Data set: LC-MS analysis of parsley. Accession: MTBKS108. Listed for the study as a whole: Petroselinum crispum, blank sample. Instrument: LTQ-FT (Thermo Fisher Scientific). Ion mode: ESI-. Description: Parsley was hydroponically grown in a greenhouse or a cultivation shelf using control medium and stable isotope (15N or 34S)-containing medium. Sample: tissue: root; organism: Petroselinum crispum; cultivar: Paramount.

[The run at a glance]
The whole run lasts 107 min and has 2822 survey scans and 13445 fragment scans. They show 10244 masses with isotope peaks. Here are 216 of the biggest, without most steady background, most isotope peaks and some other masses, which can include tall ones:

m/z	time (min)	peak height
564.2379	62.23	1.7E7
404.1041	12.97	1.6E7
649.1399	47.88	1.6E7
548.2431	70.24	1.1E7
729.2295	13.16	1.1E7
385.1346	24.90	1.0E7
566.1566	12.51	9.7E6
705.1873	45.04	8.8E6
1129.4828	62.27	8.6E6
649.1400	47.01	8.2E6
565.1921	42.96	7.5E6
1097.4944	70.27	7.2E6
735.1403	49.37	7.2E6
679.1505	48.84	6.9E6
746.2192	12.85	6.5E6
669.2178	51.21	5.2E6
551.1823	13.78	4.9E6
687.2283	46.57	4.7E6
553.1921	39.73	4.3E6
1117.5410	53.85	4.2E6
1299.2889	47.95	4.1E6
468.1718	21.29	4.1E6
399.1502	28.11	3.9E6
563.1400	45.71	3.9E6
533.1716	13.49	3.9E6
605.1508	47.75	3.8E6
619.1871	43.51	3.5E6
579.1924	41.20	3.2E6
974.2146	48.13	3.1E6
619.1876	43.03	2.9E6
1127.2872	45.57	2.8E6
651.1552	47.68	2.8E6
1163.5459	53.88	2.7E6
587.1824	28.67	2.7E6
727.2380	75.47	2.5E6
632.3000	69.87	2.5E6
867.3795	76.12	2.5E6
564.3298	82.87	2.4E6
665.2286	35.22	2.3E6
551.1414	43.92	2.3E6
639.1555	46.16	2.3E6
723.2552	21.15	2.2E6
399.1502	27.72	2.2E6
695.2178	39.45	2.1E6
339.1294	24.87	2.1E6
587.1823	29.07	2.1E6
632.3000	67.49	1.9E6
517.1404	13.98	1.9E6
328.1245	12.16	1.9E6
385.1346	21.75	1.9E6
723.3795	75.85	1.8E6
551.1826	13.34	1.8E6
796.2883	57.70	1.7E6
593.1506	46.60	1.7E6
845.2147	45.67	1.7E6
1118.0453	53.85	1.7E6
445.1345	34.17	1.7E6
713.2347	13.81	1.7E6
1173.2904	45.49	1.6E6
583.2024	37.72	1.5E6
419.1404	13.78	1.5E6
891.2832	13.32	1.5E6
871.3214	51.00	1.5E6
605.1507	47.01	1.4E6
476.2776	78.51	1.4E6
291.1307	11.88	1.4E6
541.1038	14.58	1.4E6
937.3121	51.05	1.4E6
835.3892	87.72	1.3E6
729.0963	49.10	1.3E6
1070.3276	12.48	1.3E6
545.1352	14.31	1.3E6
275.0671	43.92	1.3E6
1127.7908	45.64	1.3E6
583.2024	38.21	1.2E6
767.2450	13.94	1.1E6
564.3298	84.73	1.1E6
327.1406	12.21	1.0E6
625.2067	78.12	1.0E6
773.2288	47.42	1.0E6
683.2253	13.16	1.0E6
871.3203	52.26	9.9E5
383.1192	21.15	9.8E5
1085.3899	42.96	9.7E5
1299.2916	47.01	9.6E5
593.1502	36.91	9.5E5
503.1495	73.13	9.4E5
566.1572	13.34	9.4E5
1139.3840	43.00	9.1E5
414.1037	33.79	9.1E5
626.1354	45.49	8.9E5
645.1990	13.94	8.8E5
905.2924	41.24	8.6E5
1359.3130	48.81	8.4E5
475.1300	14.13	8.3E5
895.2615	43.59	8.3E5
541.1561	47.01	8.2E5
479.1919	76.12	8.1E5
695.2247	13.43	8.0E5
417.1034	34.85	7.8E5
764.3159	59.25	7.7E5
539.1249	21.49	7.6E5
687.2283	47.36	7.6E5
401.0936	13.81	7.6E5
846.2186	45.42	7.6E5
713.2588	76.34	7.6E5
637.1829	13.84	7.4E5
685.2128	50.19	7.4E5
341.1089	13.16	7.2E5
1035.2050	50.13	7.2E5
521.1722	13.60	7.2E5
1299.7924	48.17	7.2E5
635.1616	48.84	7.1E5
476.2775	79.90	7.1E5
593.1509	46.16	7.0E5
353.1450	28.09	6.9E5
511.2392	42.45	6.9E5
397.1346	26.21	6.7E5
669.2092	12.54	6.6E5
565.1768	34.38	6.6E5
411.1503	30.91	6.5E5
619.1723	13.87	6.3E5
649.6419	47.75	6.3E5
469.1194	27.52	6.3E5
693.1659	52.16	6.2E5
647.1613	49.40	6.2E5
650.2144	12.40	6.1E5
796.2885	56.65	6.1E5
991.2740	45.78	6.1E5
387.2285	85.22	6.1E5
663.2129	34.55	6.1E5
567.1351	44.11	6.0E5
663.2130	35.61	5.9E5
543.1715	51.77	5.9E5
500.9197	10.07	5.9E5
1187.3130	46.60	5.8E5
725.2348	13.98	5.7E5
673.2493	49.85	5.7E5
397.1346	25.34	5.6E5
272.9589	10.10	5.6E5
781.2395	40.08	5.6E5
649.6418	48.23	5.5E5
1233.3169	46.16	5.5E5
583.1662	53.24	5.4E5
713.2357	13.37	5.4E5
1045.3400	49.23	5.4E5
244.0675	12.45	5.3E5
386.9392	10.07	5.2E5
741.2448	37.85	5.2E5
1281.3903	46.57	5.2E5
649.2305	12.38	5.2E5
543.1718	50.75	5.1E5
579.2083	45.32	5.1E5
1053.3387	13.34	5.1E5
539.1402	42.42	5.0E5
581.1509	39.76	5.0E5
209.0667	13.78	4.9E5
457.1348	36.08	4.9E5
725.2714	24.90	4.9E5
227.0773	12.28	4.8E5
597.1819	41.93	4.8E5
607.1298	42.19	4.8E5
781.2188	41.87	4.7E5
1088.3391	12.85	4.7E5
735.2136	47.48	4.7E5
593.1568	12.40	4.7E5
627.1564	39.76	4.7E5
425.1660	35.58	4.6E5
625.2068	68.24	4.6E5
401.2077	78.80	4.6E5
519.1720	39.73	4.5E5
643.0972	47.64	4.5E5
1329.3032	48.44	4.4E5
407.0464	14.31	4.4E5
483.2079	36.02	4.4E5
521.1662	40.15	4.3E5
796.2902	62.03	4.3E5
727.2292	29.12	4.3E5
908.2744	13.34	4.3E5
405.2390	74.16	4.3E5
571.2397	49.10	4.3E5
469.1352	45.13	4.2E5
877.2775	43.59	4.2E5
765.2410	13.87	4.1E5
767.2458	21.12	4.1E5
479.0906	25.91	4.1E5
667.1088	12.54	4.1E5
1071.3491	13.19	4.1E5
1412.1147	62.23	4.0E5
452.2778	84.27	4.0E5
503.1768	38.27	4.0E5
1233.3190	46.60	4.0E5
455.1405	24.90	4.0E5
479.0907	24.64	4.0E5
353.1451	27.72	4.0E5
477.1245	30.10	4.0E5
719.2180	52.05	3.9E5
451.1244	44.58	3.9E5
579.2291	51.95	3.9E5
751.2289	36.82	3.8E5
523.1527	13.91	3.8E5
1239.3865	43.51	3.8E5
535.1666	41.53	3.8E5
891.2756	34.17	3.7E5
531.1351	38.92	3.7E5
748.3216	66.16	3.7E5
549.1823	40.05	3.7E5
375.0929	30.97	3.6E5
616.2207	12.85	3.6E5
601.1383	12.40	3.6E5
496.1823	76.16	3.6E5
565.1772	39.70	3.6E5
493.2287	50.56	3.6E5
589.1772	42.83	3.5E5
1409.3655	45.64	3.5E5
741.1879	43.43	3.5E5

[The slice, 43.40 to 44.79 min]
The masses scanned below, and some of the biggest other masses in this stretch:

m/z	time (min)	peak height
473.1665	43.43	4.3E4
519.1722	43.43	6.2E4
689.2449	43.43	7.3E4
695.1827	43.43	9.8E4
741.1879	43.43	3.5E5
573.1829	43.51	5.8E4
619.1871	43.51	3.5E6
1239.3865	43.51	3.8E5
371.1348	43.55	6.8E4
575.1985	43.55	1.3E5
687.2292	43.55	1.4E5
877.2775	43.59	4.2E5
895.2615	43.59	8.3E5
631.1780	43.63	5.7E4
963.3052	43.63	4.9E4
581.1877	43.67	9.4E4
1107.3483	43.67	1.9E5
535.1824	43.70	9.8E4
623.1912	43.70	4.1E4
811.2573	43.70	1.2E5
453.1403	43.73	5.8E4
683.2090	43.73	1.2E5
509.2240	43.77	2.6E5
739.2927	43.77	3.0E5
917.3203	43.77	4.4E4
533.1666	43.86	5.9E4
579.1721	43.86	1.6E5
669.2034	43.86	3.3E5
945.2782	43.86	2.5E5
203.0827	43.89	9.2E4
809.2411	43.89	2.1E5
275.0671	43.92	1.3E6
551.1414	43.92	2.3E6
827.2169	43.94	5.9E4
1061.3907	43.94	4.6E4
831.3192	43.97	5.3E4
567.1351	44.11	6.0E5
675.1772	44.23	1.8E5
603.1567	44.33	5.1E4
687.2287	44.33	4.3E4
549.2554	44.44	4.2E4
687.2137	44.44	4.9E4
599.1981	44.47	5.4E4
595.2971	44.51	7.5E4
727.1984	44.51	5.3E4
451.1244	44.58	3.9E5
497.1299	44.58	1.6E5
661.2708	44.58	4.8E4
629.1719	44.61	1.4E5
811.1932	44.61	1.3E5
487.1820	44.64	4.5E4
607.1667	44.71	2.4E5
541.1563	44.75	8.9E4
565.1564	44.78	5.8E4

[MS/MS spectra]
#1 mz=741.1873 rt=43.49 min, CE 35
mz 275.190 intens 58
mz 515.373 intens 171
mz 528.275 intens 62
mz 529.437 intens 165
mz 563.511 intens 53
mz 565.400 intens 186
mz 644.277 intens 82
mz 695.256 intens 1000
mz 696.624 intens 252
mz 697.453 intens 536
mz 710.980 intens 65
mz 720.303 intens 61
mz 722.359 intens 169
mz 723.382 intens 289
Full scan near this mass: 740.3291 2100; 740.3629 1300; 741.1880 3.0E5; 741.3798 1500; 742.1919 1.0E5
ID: Ion formula probably C32H37O20-. A better scan would help confirm this. Some main peaks are unassigned, so the spectrum may be mixed.

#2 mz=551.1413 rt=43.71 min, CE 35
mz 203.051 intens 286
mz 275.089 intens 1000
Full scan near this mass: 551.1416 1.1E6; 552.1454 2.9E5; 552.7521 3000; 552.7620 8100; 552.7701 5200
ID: Ranked ion formulas (unconfirmed): C26H23N4O10-, score 0.18. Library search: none.

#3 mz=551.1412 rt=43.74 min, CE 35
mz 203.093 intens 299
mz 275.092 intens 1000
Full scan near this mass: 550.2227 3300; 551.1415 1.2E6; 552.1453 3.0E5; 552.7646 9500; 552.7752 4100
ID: Ion formula probably C25H27O14-.
Fragment ions:
- 203.093 C9H15O5-
- 275.092 C15H15O5-

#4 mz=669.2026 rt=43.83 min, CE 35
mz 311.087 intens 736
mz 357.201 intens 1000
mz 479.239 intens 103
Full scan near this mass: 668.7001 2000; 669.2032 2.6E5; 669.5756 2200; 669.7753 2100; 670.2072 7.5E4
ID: Ranked ion formulas (unconfirmed): C22H41N2O19S-, score 0.10. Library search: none.

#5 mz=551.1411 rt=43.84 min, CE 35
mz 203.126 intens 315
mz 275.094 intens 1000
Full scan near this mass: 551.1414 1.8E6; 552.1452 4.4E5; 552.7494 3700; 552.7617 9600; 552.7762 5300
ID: Ion formula probably C25H27O14-.
Fragment ions:
- 275.094 C15H15O5-

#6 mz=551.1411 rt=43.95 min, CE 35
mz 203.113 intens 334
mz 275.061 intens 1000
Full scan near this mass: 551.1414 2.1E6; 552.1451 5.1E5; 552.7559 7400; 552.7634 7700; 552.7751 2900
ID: Ion formula probably C25H27O14-.
Fragment ions:
- 275.061 C7H15O11-

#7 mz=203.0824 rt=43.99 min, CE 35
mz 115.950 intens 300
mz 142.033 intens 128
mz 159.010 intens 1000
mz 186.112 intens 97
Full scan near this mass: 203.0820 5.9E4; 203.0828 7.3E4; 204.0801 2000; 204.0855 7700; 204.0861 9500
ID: Ion formula probably C11H11N2O2-. Some main peaks are unassigned, so the spectrum may be mixed.

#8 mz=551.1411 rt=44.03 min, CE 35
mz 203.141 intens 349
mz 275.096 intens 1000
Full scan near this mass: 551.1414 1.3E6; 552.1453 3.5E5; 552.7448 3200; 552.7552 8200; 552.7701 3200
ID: Ranked ion formulas (unconfirmed): C26H23N4O10-, score 0.08. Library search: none.

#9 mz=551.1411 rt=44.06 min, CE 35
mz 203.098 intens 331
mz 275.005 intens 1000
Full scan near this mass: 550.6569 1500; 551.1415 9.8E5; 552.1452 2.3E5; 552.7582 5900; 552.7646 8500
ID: Ranked ion formulas (unconfirmed): C17H33N2O14P2-, score 0.11. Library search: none.

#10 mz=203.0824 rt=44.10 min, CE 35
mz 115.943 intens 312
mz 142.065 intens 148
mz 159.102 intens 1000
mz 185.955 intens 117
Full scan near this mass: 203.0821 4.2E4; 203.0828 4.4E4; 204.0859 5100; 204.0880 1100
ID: Ion formula probably C11H11N2O2-. A better scan would help confirm this. Some main peaks are unassigned, so the spectrum may be mixed.

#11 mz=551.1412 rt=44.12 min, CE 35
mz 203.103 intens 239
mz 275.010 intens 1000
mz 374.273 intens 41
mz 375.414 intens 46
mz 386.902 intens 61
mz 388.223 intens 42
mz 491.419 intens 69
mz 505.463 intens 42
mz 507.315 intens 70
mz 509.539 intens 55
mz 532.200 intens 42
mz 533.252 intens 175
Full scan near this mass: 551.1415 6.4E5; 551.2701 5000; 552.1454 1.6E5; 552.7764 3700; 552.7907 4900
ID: Ranked ion formulas (unconfirmed): C26H23N4O10-, score 0.15. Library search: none.

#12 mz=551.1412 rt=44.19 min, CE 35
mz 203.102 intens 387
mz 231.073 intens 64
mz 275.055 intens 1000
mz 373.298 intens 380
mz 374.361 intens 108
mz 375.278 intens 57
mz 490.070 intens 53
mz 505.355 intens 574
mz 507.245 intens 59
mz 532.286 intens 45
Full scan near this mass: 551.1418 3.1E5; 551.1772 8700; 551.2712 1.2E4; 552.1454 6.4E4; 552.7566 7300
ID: Ion formula probably C25H27O14-. Some main peaks are unassigned, so the spectrum may be mixed.

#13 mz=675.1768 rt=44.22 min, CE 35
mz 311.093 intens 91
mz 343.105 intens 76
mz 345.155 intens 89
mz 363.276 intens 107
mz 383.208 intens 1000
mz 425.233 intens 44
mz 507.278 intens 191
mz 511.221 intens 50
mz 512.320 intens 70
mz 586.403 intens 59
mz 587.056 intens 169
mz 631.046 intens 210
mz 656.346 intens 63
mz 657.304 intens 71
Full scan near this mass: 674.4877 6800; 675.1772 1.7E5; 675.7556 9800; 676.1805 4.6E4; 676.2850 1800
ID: Ion formula probably C28H35O19-.
Fragment ions:
- 311.093 C18H15O5-
- 345.155 C16H25O8-
- 383.208 C20H31O7-

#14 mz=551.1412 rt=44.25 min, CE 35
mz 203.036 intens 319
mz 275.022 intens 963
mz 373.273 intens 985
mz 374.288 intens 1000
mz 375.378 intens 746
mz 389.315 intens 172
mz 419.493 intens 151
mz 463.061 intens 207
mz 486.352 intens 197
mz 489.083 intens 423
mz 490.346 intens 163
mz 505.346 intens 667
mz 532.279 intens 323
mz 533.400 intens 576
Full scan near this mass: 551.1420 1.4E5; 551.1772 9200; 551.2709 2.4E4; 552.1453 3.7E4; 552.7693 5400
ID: Ion formula probably C25H27O14-. Some main peaks are unassigned, so the spectrum may be mixed.

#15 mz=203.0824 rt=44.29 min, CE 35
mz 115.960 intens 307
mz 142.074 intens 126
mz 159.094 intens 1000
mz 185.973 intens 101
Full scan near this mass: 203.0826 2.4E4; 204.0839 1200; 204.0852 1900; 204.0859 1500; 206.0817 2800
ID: Likely formula C11H12N2O2 ([M-H]-, ion C11H11N2O2-).
Fragment ions:
- 159.094 C10H11N2- (loss of CO2)

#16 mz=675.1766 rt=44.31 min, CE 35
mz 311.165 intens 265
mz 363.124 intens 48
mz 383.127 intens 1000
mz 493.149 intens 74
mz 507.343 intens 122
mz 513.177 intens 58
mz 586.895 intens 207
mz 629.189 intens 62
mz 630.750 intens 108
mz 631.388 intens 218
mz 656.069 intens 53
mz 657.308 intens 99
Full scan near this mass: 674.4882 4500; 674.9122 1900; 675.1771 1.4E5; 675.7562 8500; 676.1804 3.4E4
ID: Ranked ion formulas (unconfirmed): C22H36N4O18P-, score 0.16. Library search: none.

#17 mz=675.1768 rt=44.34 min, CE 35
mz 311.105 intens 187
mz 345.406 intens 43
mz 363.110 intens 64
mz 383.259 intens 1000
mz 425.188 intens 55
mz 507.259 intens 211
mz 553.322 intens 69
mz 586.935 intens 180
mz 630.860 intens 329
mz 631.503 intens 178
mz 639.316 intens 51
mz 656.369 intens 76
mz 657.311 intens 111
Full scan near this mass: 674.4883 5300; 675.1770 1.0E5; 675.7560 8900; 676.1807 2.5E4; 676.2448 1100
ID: Ion formula probably C28H35O19-. Some main peaks are unassigned, so the spectrum may be mixed.

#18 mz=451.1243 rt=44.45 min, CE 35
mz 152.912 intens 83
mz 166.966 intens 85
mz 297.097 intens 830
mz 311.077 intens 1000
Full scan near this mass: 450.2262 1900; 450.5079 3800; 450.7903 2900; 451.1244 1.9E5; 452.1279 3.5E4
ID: Ion formula probably C21H23O11-.
Fragment ions:
- 297.097 C14H17O7-
- 311.077 C14H15O8-
Ranked candidates for C21H24O11 [M-H]-:
- COc1cc(C(=O)OCC2OC(Oc3ccc(O)cc3OC)C(O)C(O)C2O)ccc1O: 16%
- COc1cc(OC2OC(COC(=O)c3ccc(O)c(OC)c3)C(O)C(O)C2O)ccc1O: 7%
- O=C(OCC1OC(OCCc2ccc(O)c(O)c2)C(O)C(O)C1O)c1ccc(O)c(O)c1: 4%
- other: 73%

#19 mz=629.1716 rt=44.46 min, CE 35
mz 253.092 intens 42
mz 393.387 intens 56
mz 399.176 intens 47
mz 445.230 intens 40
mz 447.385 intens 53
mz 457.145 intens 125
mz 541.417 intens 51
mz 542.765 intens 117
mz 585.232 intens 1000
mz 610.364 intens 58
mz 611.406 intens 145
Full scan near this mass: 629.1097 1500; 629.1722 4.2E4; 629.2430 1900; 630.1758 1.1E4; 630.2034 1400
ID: Ion formula probably C27H33O17-. Some main peaks are unassigned, so the spectrum may be mixed.

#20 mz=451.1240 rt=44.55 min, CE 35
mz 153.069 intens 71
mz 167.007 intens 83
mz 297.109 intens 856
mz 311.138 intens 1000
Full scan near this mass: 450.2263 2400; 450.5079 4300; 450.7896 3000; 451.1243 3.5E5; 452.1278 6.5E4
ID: Ranked ion formulas (unconfirmed): C15H24N4O10P-, score 0.21. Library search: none.

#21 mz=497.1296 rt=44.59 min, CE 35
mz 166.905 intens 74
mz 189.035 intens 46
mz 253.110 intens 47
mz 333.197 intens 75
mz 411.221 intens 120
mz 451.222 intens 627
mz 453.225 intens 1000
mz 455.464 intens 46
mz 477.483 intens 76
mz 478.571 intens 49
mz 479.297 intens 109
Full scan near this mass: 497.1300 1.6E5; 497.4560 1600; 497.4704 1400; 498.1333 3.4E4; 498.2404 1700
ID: Ion formula probably C22H25O13-. Some main peaks are unassigned, so the spectrum may be mixed.

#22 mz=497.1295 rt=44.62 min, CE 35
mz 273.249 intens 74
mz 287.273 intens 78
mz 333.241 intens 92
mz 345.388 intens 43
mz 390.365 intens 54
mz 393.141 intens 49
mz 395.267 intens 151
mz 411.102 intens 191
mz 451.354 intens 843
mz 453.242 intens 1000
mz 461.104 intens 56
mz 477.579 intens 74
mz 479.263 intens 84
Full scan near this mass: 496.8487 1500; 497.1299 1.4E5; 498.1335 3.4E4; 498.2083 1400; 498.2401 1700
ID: Ion formula probably C22H25O13-. Some main peaks are unassigned, so the spectrum may be mixed.

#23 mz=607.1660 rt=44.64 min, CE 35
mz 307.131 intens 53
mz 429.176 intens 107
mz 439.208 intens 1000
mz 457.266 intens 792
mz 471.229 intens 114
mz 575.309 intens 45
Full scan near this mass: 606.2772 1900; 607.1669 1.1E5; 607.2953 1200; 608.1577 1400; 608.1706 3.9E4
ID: Ion formula probably C28H31O15-. A better scan would help confirm this. Some main peaks are unassigned, so the spectrum may be mixed.

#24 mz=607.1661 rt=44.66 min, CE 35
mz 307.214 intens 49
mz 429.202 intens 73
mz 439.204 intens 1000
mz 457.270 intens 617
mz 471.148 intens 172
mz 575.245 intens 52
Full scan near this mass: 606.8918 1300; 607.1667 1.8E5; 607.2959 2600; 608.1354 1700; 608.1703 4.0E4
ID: Ion formula probably C28H31O15-. A better scan would help confirm this. Some main peaks are unassigned, so the spectrum may be mixed.

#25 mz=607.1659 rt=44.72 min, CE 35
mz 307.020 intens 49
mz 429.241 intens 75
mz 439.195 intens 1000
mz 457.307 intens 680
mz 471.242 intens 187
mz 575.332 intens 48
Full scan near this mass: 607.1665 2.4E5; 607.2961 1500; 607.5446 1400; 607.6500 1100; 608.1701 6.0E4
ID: Ion formula probably C28H31O15-. A better scan would help confirm this.

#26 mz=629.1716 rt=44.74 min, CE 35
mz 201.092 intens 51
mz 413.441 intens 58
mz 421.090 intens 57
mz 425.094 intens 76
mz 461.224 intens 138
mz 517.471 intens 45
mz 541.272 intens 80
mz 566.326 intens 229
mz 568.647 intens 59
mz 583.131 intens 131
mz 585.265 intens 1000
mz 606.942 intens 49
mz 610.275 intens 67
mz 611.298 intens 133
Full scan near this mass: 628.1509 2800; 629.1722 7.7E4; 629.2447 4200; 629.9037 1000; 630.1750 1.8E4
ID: Ion formula probably C27H33O17-. Some main peaks are unassigned, so the spectrum may be mixed.

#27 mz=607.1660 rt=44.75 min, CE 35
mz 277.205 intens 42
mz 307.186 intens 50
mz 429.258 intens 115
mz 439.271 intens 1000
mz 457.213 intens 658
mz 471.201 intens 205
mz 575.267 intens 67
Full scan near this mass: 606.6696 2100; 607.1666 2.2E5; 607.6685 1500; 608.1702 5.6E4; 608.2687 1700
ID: Ion formula probably C28H31O15-. A better scan would help confirm this. Some main peaks are unassigned, so the spectrum may be mixed.

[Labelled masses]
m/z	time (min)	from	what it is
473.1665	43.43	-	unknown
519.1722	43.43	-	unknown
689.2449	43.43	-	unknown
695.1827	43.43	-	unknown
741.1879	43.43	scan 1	tentatively C32H37O20- (the spectrum may be mixed)
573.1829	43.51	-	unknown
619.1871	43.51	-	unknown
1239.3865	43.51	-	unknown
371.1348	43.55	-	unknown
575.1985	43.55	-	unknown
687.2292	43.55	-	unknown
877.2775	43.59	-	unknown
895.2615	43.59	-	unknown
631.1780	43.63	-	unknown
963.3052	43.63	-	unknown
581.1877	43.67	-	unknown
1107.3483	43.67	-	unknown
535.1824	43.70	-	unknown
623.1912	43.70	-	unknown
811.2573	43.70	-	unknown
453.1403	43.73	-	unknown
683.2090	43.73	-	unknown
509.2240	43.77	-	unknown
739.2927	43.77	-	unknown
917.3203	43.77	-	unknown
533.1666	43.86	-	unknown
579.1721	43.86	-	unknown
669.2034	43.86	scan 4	unknown
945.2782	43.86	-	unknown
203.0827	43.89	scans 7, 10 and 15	probably C11H12N2O2 [M-H]-
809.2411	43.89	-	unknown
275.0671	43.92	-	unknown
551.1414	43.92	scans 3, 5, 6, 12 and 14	tentatively C25H27O14-
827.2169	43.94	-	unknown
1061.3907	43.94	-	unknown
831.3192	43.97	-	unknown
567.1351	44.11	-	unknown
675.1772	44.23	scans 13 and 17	tentatively C28H35O19-
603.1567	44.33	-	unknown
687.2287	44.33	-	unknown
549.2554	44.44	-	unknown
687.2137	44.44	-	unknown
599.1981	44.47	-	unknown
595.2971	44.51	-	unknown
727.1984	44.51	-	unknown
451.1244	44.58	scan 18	tentatively C21H23O11-
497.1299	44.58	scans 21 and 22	tentatively C22H25O13- (the spectrum may be mixed)
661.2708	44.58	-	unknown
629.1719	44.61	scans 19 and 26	tentatively C27H33O17- (the spectrum may be mixed)
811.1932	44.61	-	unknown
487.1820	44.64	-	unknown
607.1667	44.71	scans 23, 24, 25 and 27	tentatively C28H31O15- (the spectrum may be mixed)
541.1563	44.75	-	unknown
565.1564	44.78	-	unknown